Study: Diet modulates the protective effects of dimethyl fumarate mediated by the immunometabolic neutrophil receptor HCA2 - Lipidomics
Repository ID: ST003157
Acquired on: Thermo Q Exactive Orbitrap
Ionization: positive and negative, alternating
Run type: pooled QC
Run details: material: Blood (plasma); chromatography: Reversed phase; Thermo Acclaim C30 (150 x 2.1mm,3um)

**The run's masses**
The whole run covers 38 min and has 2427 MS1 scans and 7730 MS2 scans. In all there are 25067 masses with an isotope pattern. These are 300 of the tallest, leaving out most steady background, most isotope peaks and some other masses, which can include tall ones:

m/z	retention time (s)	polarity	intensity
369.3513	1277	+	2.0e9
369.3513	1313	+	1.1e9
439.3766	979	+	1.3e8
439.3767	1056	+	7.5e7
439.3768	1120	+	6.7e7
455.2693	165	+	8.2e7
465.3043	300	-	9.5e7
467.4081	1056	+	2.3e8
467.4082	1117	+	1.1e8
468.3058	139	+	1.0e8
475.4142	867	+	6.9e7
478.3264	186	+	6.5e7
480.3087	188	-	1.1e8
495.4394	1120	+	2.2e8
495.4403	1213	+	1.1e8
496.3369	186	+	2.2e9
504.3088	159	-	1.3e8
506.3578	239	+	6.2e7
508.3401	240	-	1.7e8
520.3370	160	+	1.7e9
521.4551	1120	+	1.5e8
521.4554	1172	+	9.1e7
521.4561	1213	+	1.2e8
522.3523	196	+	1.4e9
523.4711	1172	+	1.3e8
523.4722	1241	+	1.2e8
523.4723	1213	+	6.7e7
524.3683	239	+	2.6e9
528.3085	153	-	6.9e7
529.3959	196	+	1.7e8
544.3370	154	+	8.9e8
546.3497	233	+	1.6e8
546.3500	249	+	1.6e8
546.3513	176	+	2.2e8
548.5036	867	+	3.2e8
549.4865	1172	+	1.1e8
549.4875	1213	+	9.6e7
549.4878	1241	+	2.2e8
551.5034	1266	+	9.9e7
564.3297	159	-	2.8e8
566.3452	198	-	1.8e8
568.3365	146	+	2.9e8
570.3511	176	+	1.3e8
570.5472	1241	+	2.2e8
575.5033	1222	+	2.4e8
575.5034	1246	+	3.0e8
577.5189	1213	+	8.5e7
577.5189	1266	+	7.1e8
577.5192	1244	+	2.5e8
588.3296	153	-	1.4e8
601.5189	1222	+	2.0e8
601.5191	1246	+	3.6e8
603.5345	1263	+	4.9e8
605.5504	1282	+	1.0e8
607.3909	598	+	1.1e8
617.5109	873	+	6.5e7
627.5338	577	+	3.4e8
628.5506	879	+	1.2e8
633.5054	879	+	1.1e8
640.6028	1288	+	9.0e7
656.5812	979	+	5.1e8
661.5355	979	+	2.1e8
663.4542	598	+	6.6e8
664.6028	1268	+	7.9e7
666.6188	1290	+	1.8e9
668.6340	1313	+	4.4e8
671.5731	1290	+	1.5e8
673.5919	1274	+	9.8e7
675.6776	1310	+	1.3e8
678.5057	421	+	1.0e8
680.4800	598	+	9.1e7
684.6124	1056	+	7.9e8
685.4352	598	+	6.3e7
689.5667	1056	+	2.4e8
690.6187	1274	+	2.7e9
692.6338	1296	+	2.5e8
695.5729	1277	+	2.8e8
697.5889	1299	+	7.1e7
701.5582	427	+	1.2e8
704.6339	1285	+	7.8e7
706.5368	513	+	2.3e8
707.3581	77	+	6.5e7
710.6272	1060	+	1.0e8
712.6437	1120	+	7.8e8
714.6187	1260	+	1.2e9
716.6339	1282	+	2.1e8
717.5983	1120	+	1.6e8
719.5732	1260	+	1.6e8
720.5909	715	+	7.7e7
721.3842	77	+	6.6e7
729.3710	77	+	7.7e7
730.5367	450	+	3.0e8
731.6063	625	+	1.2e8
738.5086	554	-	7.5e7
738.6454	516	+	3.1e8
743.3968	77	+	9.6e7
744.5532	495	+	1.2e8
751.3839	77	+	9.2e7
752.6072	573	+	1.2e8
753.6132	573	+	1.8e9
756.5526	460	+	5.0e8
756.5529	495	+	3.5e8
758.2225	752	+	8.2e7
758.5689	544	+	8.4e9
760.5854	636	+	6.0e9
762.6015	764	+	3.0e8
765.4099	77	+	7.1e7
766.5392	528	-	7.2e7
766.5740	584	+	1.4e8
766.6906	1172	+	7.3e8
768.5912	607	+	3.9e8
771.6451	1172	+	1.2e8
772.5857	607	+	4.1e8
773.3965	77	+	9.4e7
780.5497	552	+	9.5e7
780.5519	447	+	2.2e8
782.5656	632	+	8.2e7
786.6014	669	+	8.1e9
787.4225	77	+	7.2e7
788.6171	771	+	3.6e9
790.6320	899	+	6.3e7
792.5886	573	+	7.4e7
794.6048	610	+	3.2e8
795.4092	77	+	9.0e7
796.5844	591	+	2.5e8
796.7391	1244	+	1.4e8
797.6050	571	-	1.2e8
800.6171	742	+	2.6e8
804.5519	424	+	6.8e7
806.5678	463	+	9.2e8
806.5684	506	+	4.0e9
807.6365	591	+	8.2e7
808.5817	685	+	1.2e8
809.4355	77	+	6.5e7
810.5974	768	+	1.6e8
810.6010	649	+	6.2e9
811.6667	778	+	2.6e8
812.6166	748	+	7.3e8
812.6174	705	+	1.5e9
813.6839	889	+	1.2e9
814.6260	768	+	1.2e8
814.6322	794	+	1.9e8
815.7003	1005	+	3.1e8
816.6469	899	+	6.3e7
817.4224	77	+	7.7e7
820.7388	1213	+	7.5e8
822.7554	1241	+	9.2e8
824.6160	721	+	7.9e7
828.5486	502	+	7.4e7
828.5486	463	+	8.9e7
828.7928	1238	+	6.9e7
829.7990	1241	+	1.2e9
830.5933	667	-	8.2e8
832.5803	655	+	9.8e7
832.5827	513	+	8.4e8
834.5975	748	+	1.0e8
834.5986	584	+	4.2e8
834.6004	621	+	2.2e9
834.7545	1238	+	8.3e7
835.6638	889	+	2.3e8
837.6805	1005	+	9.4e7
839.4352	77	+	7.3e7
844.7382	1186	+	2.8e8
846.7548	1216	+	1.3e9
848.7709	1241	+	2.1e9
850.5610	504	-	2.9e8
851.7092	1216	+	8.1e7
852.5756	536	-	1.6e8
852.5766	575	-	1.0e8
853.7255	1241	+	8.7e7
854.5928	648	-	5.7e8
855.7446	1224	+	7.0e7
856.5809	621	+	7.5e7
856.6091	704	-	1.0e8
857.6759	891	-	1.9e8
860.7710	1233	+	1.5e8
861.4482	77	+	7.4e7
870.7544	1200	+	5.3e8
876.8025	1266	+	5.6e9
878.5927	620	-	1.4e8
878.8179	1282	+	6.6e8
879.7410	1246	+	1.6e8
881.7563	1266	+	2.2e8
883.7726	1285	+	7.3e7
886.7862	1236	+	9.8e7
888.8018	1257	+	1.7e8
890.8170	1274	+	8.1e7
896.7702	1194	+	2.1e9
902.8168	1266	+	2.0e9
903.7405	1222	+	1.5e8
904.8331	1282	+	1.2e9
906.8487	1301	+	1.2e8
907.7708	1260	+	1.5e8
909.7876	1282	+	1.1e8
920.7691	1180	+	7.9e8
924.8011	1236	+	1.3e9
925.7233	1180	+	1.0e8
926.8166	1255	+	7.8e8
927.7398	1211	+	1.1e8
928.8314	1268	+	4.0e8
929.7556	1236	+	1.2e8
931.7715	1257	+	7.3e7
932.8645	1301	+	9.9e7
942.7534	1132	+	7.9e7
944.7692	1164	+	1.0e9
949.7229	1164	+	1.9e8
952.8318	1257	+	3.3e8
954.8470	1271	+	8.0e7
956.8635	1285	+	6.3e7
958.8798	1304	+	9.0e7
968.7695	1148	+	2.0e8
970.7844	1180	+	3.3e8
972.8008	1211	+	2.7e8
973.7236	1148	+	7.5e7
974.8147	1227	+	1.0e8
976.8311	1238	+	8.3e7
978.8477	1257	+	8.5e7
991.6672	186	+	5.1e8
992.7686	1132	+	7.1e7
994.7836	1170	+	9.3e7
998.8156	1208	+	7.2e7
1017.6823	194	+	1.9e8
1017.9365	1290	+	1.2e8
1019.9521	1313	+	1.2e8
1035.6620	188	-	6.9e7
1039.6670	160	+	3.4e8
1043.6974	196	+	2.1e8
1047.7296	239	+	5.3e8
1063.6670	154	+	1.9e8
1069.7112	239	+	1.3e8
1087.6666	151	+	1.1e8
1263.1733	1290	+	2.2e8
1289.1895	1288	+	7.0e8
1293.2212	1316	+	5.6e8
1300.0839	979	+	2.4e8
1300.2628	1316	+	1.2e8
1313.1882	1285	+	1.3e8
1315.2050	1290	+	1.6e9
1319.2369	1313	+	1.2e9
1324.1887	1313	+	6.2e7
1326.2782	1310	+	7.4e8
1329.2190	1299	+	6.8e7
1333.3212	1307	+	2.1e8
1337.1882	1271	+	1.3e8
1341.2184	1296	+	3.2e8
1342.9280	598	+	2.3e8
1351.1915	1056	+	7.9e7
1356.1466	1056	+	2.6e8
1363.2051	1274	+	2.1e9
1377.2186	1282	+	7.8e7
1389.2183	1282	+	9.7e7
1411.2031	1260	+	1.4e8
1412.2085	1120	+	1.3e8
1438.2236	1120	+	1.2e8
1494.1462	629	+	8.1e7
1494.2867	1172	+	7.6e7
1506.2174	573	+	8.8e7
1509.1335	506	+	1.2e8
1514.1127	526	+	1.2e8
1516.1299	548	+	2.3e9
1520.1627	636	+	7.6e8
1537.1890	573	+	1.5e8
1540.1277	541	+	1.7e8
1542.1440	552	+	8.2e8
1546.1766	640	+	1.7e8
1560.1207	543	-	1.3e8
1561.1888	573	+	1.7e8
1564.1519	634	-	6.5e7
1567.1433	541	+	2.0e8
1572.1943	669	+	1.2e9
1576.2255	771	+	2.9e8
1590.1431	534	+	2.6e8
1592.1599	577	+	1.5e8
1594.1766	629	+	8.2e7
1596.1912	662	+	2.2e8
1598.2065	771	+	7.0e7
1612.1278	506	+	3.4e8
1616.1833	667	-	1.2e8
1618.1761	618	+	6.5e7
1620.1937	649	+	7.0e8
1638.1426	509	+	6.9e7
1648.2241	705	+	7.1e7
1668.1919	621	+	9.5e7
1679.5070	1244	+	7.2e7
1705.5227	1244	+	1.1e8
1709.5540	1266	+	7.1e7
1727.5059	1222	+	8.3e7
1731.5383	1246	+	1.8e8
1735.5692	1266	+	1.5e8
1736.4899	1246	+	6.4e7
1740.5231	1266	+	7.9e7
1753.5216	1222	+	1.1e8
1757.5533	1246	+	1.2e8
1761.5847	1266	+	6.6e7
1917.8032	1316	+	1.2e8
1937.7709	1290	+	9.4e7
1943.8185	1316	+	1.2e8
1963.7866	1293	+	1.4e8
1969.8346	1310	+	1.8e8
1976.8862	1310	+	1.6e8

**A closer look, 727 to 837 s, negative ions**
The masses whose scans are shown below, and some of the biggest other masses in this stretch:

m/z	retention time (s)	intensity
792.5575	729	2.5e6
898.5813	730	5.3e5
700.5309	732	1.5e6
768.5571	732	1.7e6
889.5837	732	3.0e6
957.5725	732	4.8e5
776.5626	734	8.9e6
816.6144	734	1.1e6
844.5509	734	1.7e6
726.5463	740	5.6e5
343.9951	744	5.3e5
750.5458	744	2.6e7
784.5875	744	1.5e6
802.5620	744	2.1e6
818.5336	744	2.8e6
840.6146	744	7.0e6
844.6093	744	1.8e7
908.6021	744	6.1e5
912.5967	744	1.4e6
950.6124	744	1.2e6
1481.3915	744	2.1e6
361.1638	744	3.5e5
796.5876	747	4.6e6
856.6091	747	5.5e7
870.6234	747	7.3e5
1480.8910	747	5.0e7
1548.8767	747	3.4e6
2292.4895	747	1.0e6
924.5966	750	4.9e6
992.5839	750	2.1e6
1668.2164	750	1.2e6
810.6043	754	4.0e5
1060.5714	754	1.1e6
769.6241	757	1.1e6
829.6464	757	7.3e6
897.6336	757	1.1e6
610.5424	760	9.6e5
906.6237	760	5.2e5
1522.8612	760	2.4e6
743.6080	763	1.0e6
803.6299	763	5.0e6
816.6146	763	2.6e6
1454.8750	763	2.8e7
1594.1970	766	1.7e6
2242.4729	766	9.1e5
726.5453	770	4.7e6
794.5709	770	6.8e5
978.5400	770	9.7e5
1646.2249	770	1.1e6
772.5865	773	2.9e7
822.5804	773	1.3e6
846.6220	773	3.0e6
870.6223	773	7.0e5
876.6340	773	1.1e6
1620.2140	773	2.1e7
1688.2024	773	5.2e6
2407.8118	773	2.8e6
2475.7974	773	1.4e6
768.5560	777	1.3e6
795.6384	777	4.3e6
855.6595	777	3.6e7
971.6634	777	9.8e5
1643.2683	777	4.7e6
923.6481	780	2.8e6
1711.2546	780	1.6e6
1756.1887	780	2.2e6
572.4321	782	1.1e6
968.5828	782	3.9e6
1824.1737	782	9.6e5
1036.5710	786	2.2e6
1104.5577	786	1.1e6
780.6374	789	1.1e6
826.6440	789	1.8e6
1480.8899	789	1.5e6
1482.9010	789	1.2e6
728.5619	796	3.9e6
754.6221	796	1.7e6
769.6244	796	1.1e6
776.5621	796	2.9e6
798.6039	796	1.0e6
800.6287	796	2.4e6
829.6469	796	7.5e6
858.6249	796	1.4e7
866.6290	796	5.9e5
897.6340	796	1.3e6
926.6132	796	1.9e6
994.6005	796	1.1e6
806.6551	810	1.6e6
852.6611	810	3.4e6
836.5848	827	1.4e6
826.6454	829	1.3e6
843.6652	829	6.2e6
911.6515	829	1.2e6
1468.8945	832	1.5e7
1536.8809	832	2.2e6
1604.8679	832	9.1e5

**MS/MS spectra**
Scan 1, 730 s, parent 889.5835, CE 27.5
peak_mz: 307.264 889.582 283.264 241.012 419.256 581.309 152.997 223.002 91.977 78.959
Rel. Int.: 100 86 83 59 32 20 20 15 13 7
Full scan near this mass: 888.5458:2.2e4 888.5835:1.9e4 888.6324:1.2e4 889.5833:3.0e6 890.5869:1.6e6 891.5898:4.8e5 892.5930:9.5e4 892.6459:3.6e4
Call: Lipid: PI 18:0_20:2 (C47H87O13P, [M-H]-).
Fragment ions: 78.959: O3P- | 152.997: C3H6O5P- | 223.002: C6H8O7P- | 241.012: C6H10O8P- | 283.264: C18H35O2- | 307.264: C20H35O2- | 419.256: C21H40O6P- | 581.309: C27H50O11P- | 889.582: C47H86O13P- precursor

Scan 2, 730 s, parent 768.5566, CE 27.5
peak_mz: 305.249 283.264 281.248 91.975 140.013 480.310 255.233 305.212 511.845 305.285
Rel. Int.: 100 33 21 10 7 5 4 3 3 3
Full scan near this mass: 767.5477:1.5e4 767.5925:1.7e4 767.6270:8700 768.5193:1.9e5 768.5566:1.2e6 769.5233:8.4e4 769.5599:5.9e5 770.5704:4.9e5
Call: Fragments are those of a phosphatidylethanolamine. Mass fits PE 18:0_20:3, C43H80NO8P, as [M-H]-. Chain lengths come from the fragments; sn-positions and double-bond positions are open.
Fragment ions: 281.248: C18H33O2- | 283.264: C18H35O2- | 305.249: C20H33O2- | 480.310: C23H47NO7P-

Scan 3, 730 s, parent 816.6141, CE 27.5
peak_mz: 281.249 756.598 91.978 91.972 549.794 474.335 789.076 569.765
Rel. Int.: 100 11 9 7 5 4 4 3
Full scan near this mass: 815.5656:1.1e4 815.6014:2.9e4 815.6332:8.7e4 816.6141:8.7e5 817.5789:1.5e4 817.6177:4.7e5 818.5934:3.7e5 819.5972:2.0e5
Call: Ion C45H87NO9P-, likely [M+HCOO]- of C44H86NO7P; structure open. Likely class: Glycerophospholipids. A better scan would help confirm this.
Fragment ions: 281.249: C18H33O2- | 474.335: C25H49NO5P-

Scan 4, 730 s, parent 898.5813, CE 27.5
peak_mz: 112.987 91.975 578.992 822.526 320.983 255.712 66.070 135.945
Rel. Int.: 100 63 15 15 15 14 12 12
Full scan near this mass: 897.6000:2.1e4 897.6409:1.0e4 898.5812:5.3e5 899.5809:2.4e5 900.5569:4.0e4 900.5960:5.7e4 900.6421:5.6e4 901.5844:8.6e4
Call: Ion formula probably C46H86NNaO12P-. This ion alone may not settle the call.
Fragment ions: 112.987: C2H2NaO4-

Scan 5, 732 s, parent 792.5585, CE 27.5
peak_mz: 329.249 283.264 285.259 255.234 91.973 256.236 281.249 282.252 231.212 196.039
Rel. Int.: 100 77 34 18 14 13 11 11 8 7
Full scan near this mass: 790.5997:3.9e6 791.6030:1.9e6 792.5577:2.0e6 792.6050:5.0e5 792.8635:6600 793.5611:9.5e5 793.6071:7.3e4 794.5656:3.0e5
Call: Fragments are those of a phosphatidylethanolamine. Mass fits PE 18:0_22:5, C45H80NO8P, as [M-H]-.
Fragment ions: 196.039: C5H11NO5P- | 231.212: C17H27- | 255.234: C16H31O2- | 281.249: C18H33O2- | 283.264: C18H35O2- | 285.259: C21H33- | 329.249: C22H33O2-

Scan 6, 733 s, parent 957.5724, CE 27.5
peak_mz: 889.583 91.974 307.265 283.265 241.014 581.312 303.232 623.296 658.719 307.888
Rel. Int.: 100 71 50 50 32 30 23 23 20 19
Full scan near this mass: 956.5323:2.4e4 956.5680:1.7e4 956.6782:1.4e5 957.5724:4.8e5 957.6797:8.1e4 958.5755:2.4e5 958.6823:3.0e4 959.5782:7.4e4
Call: Appears at about the same time as scan 1, and the two masses fit one molecule, C47H87O13P, as [M-H]- there and [M-H+HCOONa]- here. Without that clue: Probably PI 40:5, C49H85O13P, as [M+HCOO]-.
Fragment ions: 283.265: C18H35O2- | 303.232: C20H31O2- | 307.265: C20H35O2- | 581.312: C27H50O11P-

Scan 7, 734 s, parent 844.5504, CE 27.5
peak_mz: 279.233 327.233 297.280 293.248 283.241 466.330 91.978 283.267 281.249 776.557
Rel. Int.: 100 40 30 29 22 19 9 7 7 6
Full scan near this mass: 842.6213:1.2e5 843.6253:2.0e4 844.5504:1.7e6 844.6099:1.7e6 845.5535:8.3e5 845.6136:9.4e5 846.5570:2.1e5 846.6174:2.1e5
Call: A weak lead: PE O-40:6, C45H80NO7P, [M-H+HCOONa]-. This ion alone may not settle the call. The spectrum may be mixed.
Fragment ions: 283.267: C18H35O2- | 297.280: C19H37O2-

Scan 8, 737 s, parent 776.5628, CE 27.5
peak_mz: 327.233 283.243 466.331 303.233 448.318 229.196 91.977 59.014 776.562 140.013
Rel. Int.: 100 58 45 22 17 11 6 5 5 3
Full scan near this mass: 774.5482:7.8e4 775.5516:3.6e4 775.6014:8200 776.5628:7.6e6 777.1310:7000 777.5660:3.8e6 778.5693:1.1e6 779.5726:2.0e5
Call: Elutes with scan 7, and the two masses fit one molecule, C45H80NO7P, as [M-H+HCOONa]- there and [M-H]- here. So this ion is probably C45H79NO7P-.
Fragment ions: 59.014: C2H3O2- | 229.196: C17H25- | 283.243: C21H31- | 303.233: C20H31O2- | 448.318: C23H47NO5P- | 776.562: C45H79NO7P- precursor

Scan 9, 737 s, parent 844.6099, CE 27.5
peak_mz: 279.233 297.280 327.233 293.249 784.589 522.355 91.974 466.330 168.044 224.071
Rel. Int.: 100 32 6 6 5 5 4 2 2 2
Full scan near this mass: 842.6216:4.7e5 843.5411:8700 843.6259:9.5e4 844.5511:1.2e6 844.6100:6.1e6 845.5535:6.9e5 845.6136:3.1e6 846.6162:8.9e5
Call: Lipid: PC 18:2_19:0 (C45H86NO8P, [M+HCOO]-).
Fragment ions: 279.233: C18H31O2- | 293.249: C19H33O2- | 297.280: C19H37O2- | 522.355: C26H53NO7P- | 784.589: C44H83NO8P-

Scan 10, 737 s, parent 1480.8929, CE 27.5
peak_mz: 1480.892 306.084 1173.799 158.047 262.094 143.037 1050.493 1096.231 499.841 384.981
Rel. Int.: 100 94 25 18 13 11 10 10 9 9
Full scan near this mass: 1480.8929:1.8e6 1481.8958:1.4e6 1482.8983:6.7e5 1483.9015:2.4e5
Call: Ion formula probably C73H130N3O27-. A better scan would help confirm this.
Fragment ions: 158.047: C6H8NO4- | 262.094: C10H16NO7- | 306.084: C11H16NO9- | 1480.892: C73H130N3O27- precursor

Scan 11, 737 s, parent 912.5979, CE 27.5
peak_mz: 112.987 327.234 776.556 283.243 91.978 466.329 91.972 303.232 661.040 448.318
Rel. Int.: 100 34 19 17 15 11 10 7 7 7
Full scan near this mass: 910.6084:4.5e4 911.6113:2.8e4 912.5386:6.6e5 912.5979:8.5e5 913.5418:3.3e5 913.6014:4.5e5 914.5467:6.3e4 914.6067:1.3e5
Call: Comes out with scan 9, and together they fit one molecule, C45H86NO8P, as [M+HCOO]- there and [M+HCOO+HCOONa]- here. That would make the ion C47H88NNaO12P-.

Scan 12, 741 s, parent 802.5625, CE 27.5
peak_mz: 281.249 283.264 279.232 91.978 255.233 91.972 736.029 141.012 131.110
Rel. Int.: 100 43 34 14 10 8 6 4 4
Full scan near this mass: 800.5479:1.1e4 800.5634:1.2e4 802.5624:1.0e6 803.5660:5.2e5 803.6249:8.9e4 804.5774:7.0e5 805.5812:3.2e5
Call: Ion C43H81NO10P-, likely [M+HCOO]- of C42H80NO8P; structure open.
Fragment ions: 255.233: C16H31O2- | 279.232: C18H31O2- | 281.249: C18H33O2- | 283.264: C18H35O2-

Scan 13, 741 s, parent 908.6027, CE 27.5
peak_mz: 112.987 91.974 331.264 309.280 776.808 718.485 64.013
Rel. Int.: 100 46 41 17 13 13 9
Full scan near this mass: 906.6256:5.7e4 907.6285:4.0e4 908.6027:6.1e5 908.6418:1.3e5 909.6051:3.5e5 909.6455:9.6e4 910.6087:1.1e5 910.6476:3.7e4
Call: Ion formula probably C50H87NO11P-. A better scan would help confirm this.
Fragment ions: 309.280: C20H37O2- | 331.264: C22H35O2- | 718.485: C41H69NO7P-

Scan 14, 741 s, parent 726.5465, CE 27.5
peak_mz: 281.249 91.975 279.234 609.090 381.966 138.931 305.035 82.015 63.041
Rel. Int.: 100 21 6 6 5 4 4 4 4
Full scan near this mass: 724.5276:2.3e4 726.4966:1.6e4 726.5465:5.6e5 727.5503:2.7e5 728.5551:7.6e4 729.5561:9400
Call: Candidate ion formulas, none certain: C41H76NO9- 0.19.

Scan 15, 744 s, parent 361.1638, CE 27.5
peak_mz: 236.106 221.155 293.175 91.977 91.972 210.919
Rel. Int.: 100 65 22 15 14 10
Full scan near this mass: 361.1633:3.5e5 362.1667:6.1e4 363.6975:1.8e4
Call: Ion C18H26NaO6-, likely [M-H+HCOONa]- of C17H26O4; structure open. This ion alone may not settle the call.
Fragment ions: 221.155: C14H21O2-

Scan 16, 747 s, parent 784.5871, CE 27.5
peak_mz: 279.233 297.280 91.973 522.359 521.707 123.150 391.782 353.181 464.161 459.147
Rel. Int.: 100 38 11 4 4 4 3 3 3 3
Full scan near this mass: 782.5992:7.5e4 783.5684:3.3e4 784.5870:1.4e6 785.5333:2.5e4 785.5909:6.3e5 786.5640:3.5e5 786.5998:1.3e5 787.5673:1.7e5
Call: Ion C44H83NO8P-, likely [M-H]- of C44H84NO8P; structure open. Likely class: Glycerophospholipids.
Fragment ions: 279.233: C18H31O2- | 297.280: C19H37O2- | 522.359: C26H53NO7P-

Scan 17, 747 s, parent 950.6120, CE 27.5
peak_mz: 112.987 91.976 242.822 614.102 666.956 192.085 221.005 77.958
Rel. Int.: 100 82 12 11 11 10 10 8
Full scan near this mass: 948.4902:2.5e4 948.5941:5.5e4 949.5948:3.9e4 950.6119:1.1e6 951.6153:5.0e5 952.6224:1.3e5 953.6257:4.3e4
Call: A weak lead: PS 44:6, C50H86NO10P, [M+CH3COO]-.
Fragment ions: 112.987: C4HO4-

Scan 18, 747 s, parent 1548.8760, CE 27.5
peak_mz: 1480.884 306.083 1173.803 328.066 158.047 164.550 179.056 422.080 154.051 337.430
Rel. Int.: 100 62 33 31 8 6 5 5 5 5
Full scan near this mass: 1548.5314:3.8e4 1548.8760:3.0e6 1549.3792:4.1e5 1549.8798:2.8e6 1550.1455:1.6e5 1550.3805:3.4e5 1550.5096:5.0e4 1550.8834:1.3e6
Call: Ion C74H131N3NaO29-, likely [M-H+HCOONa]- of C73H131N3O27; structure open. This ion alone may not settle the call.
Fragment ions: 154.051: C7H8NO3- | 158.047: C6H8NO4- | 179.056: C6H11O6-

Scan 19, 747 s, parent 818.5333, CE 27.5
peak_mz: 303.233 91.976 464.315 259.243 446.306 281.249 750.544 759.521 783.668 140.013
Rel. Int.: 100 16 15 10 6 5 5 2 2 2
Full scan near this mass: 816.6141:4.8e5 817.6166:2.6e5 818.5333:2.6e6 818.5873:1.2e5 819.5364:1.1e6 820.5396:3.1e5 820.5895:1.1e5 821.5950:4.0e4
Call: Lipid PE O-38:5 (C43H78NO7P, [M-H+HCOONa]-); chains and positions are not fixed. This ion alone may not settle the call.

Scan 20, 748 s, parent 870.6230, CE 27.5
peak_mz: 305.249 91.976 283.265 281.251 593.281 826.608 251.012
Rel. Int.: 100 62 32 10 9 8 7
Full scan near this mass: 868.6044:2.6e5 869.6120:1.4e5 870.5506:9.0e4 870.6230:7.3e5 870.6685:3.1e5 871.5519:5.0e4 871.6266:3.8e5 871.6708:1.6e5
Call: Ion C48H89NO10P-, likely [M+HCOO]- of C47H88NO8P; structure open.
Fragment ions: 251.012: C11H8O5P- | 281.251: C18H33O2- | 283.265: C18H35O2- | 305.249: C20H33O2-

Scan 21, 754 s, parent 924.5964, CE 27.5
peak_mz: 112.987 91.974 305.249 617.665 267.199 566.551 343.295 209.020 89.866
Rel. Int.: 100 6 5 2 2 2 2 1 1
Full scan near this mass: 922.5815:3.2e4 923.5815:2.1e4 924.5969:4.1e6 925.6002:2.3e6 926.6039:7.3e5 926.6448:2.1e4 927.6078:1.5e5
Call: The ion is C48H88NNaO12P-. This ion alone may not settle the call.

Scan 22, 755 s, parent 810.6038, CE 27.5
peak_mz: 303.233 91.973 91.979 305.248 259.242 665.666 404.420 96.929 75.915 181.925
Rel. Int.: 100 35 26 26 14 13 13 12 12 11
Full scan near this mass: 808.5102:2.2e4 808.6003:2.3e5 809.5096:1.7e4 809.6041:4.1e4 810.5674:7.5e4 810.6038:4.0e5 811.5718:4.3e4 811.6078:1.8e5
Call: Ion formula probably C46H85NO8P-. This ion alone may not settle the call.
Fragment ions: 259.242: C19H31- | 303.233: C20H31O2- | 305.248: C20H33O2-

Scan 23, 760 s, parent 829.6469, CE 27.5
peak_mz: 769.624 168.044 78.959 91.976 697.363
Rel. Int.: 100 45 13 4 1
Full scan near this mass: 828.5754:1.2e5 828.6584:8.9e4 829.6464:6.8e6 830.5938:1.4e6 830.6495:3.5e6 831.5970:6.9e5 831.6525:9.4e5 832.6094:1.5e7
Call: Fragments are those of a sphingomyelin. Mass fits SM 40:2;O2, C45H89N2O6P, as [M+HCOO]-.
Fragment ions: 78.959: O3P- | 168.044: C4H11NO4P- | 769.624: C44H86N2O6P-

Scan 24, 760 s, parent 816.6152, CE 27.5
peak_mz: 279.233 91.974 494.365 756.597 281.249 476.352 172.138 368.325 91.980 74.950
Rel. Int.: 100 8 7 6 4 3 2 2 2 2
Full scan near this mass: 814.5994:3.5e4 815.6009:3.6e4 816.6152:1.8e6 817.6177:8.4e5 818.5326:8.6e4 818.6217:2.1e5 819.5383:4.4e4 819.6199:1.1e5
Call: Ion C45H87NO9P-, likely [M+HCOO]- of C44H86NO7P; structure open. Likely class: Glycerophospholipids.
Fragment ions: 279.233: C18H31O2- | 494.365: C25H53NO6P- | 756.597: C43H83NO7P-

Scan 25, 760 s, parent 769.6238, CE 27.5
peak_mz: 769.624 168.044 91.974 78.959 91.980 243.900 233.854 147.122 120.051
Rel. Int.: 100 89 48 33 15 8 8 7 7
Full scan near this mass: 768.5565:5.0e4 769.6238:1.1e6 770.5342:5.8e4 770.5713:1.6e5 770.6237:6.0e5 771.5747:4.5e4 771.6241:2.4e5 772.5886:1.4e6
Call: Comes out with scan 23, which has this ion among its fragments, so it may be a piece formed before the scan. Going by this scan only: The ion is C44H86N2O6P-. This ion alone may not settle the call.
Fragment ions: 78.959: O3P- | 168.044: C4H11NO4P- | 769.624: C44H86N2O6P- precursor

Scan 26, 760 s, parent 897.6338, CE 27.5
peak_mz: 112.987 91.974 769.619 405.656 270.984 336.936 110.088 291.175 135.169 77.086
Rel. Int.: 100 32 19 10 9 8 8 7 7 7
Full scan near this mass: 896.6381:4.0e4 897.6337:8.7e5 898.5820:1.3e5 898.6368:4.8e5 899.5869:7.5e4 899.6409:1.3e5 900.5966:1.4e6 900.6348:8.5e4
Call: Comes out with scan 23, and together they fit one molecule, C45H89N2O6P, as [M+HCOO]- there and [M+HCOO+HCOONa]- here. So this ion is probably C47H91N2NaO10P-.
Fragment ions: 112.987: C2H2NaO4-

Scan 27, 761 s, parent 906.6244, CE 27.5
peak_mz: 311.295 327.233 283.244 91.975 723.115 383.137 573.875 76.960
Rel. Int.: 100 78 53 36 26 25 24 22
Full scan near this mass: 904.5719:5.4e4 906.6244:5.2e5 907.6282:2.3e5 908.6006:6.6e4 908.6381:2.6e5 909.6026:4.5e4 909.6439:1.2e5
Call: A weak lead: PC 42:6, C50H88NO8P, [M+HCOO]-.
Fragment ions: 283.244: C21H31- | 311.295: C20H39O2-

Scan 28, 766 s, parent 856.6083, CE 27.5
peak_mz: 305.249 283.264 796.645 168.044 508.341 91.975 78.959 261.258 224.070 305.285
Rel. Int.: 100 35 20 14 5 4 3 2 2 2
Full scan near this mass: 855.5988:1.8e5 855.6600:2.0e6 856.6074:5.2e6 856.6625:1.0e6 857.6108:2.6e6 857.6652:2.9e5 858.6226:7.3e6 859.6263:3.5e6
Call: Ion C47H87NO10P-, likely [M+HCOO]- of C46H86NO8P; structure open. Likely class: Glycerophospholipids.
Fragment ions: 168.044: C4H11NO4P- | 283.264: C18H35O2- | 305.249: C20H33O2- | 508.341: C25H51NO7P-

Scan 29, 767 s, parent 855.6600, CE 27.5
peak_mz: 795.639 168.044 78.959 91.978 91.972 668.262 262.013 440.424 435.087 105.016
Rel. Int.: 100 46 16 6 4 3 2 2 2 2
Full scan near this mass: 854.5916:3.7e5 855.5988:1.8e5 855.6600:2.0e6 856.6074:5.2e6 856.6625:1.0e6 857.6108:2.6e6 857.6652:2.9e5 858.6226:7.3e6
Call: Fragments are those of a sphingomyelin. Mass fits SM 42:3;O2, C47H91N2O6P, as [M+HCOO]-.
Fragment ions: 78.959: O3P- | 168.044: C4H11NO4P- | 795.639: C46H88N2O6P-

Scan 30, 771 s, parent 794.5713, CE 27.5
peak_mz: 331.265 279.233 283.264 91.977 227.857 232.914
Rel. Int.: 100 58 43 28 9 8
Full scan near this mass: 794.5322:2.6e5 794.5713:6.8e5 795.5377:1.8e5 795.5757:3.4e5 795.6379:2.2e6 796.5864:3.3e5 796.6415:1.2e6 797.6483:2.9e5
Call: Ion C45H81NO8P-, likely [M-H]- of C45H82NO8P; structure open. Likely class: Glycerophospholipids.
Fragment ions: 279.233: C18H31O2- | 283.264: C18H35O2- | 331.265: C22H35O2-

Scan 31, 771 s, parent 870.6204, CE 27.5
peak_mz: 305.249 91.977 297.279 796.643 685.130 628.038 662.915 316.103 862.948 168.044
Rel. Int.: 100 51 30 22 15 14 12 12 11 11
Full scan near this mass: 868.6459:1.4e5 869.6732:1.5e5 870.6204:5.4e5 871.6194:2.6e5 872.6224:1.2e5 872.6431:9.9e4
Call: Ion formula probably C48H89NO10P-.
Fragment ions: 168.044: C4H11NO4P- | 297.279: C19H37O2- | 305.249: C20H33O2-

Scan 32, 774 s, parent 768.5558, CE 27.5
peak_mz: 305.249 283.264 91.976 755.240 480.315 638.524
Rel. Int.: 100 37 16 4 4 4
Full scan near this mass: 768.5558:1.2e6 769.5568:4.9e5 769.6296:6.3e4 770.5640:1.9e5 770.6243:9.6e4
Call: Ion C43H79NO8P-, likely [M-H]- of C43H80NO8P; structure open. Likely class: Glycerophospholipids.
Fragment ions: 283.264: C18H35O2- | 305.249: C20H33O2-

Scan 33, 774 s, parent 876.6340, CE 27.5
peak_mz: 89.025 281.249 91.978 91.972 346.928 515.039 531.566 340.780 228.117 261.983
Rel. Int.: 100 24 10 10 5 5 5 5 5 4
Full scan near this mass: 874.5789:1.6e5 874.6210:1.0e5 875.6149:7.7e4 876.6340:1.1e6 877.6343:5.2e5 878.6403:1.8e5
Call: Ion formula probably C47H91NO11P-. This ion alone may not settle the call.
Fragment ions: 89.025: C3H5O3- | 281.249: C18H33O2-

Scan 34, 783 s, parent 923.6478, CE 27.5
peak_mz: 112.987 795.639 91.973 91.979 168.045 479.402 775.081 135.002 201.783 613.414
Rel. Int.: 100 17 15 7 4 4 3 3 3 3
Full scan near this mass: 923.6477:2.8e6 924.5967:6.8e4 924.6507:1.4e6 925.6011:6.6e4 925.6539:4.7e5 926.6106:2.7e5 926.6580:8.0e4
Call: This mass peaks at the same time as that of scan 29, and together they fit one molecule, C47H91N2O6P, as [M+HCOO]- there and [M+HCOO+HCOONa]- here. So this ion is probably C49H93N2NaO10P-.
Fragment ions: 168.045: C11H6NO-

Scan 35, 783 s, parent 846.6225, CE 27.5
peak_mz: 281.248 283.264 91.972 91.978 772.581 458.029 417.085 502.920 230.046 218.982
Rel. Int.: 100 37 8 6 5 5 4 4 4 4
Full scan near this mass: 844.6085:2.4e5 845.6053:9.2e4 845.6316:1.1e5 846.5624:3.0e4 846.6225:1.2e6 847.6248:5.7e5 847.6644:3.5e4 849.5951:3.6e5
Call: PC 18:0_18:1, C44H86NO8P, [M+CH3COO]-; phosphatidylcholine by its class-specific fragments.
Fragment ions: 281.248: C18H33O2- | 283.264: C18H35O2-

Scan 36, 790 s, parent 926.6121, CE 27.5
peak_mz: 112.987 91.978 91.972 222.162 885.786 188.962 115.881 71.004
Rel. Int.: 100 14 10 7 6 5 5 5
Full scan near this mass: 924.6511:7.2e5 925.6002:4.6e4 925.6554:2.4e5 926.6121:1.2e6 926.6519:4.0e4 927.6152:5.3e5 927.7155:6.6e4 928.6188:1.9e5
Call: The ion is C48H90NNaO12P-. This ion alone may not settle the call.

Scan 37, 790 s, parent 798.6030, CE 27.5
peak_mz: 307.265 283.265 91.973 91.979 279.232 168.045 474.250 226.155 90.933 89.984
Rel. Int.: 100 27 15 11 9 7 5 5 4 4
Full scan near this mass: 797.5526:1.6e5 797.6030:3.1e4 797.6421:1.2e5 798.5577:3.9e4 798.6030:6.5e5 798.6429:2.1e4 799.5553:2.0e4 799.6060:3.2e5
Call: Ion C45H85NO8P-, likely [M-H]- of C45H86NO8P; structure open. Likely class: Glycerophospholipids.
Candidates for C45H86NO8P [M-H]-, with the chance of each: 26% CCCCCC=CCC=CCCCCCCCCCC(=O)OCC(COP(=O)(O)OCCN(C)C)OC(=O)CCCCCCCCCCCCCCCCC | 20% CCCCCC=CCC=CCCCCCCCCCC(=O)OC(COC(=O)CCCCCCCCCCCCCCCCC)COP(=O)(O)OCCN(C)C | 54% none of these
Fragment ions: 89.984: CNO4- | 283.265: C18H35O2- | 307.265: C20H35O2-

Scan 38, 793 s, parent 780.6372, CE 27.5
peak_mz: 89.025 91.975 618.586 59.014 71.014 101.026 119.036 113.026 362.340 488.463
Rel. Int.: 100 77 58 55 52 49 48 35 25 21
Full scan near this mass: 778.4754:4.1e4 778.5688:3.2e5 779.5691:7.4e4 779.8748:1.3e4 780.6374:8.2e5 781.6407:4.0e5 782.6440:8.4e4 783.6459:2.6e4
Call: Ion C46H86NO8-, likely [M-H]- of C46H87NO8; structure open. Likely class: Sphingolipids.
Fragment ions: 59.014: C2H3O2- | 71.014: C3H3O2- | 89.025: C3H5O3- | 101.026: C4H5O3- | 113.026: C5H5O3- | 119.036: C4H7O4- | 618.586: C40H76NO3-

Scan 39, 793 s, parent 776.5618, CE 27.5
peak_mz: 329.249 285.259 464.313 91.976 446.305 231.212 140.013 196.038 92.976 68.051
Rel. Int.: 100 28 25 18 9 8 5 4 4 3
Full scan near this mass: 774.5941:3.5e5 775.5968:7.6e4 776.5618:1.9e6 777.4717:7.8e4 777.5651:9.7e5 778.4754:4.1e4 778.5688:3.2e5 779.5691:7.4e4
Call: Ion C45H79NO7P-, likely [M-H]- of C45H80NO7P; structure open. Likely class: Glycerophospholipids.
Fragment ions: 140.013: C2H7NO4P- | 196.038: C5H11NO5P- | 231.212: C17H27- | 285.259: C21H33- | 329.249: C22H33O2- | 446.305: C23H45NO5P- | 464.313: C23H47NO6P-

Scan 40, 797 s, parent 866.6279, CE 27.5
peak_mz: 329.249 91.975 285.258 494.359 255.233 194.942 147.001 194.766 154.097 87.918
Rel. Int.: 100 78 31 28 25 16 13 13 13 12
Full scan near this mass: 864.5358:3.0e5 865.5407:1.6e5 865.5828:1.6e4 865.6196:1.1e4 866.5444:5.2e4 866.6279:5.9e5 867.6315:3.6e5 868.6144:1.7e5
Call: Probably PC O-40:5, C48H88NO7P, as [M+HCOO]-.
Fragment ions: 255.233: C16H31O2- | 285.258: C21H33- | 329.249: C22H33O2- | 494.359: C25H53NO6P-

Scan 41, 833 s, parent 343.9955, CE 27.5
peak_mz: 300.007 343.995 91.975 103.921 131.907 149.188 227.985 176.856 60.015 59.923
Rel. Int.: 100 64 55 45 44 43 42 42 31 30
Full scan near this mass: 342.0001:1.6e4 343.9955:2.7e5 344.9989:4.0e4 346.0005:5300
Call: Likely inorganic or metal-containing ion.

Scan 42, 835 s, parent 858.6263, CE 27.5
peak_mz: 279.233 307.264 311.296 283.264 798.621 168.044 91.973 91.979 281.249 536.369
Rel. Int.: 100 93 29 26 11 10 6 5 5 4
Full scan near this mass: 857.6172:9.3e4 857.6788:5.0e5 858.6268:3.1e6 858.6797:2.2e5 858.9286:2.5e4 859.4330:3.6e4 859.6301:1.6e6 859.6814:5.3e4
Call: Lipid PC 38:2 (C46H88NO8P, [M+HCOO]-); chains and positions are not fixed.
Fragment ions: 168.044: C4H11NO4P- | 279.233: C18H31O2- | 281.249: C18H33O2- | 283.264: C18H35O2- | 307.264: C20H35O2- | 311.296: C20H39O2-

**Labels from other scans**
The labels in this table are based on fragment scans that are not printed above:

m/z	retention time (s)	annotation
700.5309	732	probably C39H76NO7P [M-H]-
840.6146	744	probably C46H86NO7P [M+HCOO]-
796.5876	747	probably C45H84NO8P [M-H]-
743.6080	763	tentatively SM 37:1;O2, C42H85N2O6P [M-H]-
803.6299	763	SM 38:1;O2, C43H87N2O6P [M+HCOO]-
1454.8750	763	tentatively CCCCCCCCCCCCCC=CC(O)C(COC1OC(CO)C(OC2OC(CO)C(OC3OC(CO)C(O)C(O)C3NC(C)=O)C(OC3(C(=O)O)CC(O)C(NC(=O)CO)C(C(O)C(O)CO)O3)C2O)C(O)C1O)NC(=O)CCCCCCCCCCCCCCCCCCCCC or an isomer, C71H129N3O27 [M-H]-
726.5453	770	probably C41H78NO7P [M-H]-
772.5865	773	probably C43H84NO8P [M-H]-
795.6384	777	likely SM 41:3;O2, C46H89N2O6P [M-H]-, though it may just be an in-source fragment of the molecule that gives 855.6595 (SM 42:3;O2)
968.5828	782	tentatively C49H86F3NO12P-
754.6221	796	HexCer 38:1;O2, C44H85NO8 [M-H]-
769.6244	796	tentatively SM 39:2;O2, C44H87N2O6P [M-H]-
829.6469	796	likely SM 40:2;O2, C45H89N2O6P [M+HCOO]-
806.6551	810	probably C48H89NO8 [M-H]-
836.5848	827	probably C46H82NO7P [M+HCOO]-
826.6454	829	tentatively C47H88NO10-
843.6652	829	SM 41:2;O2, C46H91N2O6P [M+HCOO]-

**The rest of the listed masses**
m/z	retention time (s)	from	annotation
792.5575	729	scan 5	PE 18:0_22:5, C45H80NO8P [M-H]-
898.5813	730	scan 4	tentatively C46H86NNaO12P-
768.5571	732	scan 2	PE 18:0_20:3, C43H80NO8P [M-H]-
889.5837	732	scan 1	PI 18:0_20:2, C47H87O13P [M-H]-
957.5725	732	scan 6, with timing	likely PI 40:5, C49H85O13P [M+HCOO]-, though it may just be [M-H+HCOONa]- of the molecule that gives 889.5837 (PI 18:0_20:2)
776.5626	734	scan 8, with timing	probably [M-H]- of the molecule that gives 844.5509 (tentatively PE O-40:6)
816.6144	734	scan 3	probably C44H86NO7P [M+HCOO]-
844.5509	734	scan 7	tentatively PE O-40:6, C45H80NO7P [M-H+HCOONa]- (the spectrum may be mixed)
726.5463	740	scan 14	unassigned
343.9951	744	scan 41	probably an inorganic or metal-containing ion
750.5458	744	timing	probably [M-H]- of the molecule that gives 818.5336 (likely PE O-38:5)
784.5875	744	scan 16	probably C44H84NO8P [M-H]-
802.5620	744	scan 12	probably C42H80NO8P [M+HCOO]-
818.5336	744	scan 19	likely PE O-38:5, C43H78NO7P [M-H+HCOONa]-
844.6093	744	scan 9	PC 18:2_19:0, C45H86NO8P [M+HCOO]-
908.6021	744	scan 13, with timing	tentatively C50H87NO11P-, though it may just be [M+HCOO+HCOONa]- of the molecule that gives 840.6146 (C46H86NO7P)
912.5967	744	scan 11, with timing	probably [M+HCOO+HCOONa]- of the molecule that gives 844.6093 (PC 18:2_19:0)
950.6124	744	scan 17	tentatively PS 44:6, C50H86NO10P [M+CH3COO]-
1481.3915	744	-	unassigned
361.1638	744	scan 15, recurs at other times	probably C17H26O4 [M-H+HCOONa]- (perhaps background, or a peak's tail)
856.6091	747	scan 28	probably C46H86NO8P [M+HCOO]-
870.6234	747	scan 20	probably C47H88NO8P [M+HCOO]-
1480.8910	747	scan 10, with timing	probably [M-H]- of the molecule that gives 1548.8767 (C73H131N3O27)
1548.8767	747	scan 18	probably C73H131N3O27 [M-H+HCOONa]-
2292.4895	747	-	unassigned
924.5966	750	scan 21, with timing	probably [M+HCOO+HCOONa]- of the molecule that gives 856.6091 (C46H86NO8P)
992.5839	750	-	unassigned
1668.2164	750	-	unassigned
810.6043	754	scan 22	tentatively C46H85NO8P-
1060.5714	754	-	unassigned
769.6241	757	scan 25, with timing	C44H86N2O6P-, probably an in-source fragment of the molecule that gives 829.6464 (SM 40:2;O2)
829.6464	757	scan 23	SM 40:2;O2, C45H89N2O6P [M+HCOO]-
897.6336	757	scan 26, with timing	probably [M+HCOO+HCOONa]- of the molecule that gives 829.6464 (SM 40:2;O2)
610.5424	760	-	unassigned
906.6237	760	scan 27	tentatively PC 42:6, C50H88NO8P [M+HCOO]-
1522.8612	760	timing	probably [M-H+HCOONa]- of the molecule that gives 1454.8750 (C71H129N3O27)
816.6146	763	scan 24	probably C44H86NO7P [M+HCOO]-
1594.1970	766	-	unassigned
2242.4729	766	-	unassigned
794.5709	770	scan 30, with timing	probably C45H82NO8P [M-H]-, though it may just be [M+Na-2H]- of the molecule that gives 772.5865 (C43H84NO8P)
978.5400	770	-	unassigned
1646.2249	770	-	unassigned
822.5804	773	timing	probably [M+Cl]- of the molecule that gives 846.6220 (PC 18:0_18:1)
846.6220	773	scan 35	PC 18:0_18:1, C44H86NO8P [M+CH3COO]-
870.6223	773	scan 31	tentatively C48H89NO10P-
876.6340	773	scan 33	tentatively C47H91NO11P-
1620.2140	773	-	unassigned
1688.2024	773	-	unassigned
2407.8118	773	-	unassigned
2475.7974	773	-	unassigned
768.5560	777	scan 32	probably C43H80NO8P [M-H]-
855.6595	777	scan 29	SM 42:3;O2, C47H91N2O6P [M+HCOO]-
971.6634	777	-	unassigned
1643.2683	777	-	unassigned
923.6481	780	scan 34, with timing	probably [M+HCOO+HCOONa]- of the molecule that gives 855.6595 (SM 42:3;O2)
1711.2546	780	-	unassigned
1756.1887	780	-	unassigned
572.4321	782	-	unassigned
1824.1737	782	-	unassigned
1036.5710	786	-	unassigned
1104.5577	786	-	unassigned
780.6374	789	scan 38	probably C46H87NO8 [M-H]-
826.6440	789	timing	probably [M+HCOO]- of the molecule that gives 780.6374 (C46H87NO8)
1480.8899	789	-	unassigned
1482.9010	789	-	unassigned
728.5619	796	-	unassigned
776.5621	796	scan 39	probably C45H80NO7P [M-H]-
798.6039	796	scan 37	probably C45H86NO8P [M-H]-
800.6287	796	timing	probably [M+HCOO]- of the molecule that gives 754.6221 (HexCer 38:1;O2)
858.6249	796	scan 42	PC 38:2, C46H88NO8P [M+HCOO]-
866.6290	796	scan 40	likely PC O-40:5, C48H88NO7P [M+HCOO]-
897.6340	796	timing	probably [M+HCOO+HCOONa]- of the molecule that gives 829.6469 (likely SM 40:2;O2)
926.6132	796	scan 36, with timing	probably [M+HCOO+HCOONa]- of the molecule that gives 858.6249 (PC 38:2)
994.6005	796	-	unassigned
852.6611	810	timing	probably [M+HCOO]- of the molecule that gives 806.6551 (C48H89NO8)
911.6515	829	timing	probably [M+HCOO+HCOONa]- of the molecule that gives 843.6652 (SM 41:2;O2)
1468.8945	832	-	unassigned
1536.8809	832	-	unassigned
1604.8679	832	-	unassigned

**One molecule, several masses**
- At 734 s, 2 masses probably come from one molecule, tentatively PE O-40:6 (C45H80NO7P): 844.5509 [M-H+HCOONa]- and 776.5626 [M-H]-.
- At 744 s, 2 masses probably come from one molecule, PC 18:2_19:0 (C45H86NO8P): 844.6093 [M+HCOO]- and 912.5967 [M+HCOO+HCOONa]-.
- At 744 s, 2 masses probably come from one molecule, likely PE O-38:5 (C43H78NO7P): 818.5336 [M-H+HCOONa]- and 750.5458 [M-H]-.
- At 747 s, 2 masses probably come from one molecule, C46H86NO8P: 856.6091 [M+HCOO]- and 924.5966 [M+HCOO+HCOONa]-.
- At 747 s, 2 masses probably come from one molecule, C73H131N3O27: 1548.8767 [M-H+HCOONa]- and 1480.8910 [M-H]-.
- At 757 s, 3 masses probably come from one molecule, SM 40:2;O2 (C45H89N2O6P): 829.6464 [M+HCOO]-, 897.6336 [M+HCOO+HCOONa]- and 769.6241 fragment.
- At 763 s, 2 masses probably come from one molecule, tentatively CCCCCCCCCCCCCC=CC(O)C(COC1OC(CO)C(OC2OC(CO)C(OC3OC(CO)C(O)C(O)C3NC(C)=O)C(OC3(C(=O)O)CC(O)C(NC(=O)CO)C(C(O)C(O)CO)O3)C2O)C(O)C1O)NC(=O)CCCCCCCCCCCCCCCCCCCCC or an isomer (C71H129N3O27): 1454.8750 [M-H]- and 1522.8612 [M-H+HCOONa]-.
- At 773 s, 2 masses probably come from one molecule, PC 18:0_18:1 (C44H86NO8P): 846.6220 [M+CH3COO]- and 822.5804 [M+Cl]-.
- At 777 s, 2 masses probably come from one molecule, SM 42:3;O2 (C47H91N2O6P): 855.6595 [M+HCOO]- and 923.6481 [M+HCOO+HCOONa]-.
- At 789 s, 2 masses probably come from one molecule, C46H87NO8: 780.6374 [M-H]- and 826.6440 [M+HCOO]-.
- At 796 s, 2 masses probably come from one molecule, PC 38:2 (C46H88NO8P): 858.6249 [M+HCOO]- and 926.6132 [M+HCOO+HCOONa]-.
- At 796 s, 2 masses probably come from one molecule, likely SM 40:2;O2 (C45H89N2O6P): 829.6469 [M+HCOO]- and 897.6340 [M+HCOO+HCOONa]-.
- At 796 s, 2 masses probably come from one molecule, HexCer 38:1;O2 (C44H85NO8): 754.6221 [M-H]- and 800.6287 [M+HCOO]-.
- At 810 s, 2 masses probably come from one molecule, C48H89NO8: 806.6551 [M-H]- and 852.6611 [M+HCOO]-.
- At 829 s, 2 masses probably come from one molecule, SM 41:2;O2 (C46H91N2O6P): 843.6652 [M+HCOO]- and 911.6515 [M+HCOO+HCOONa]-.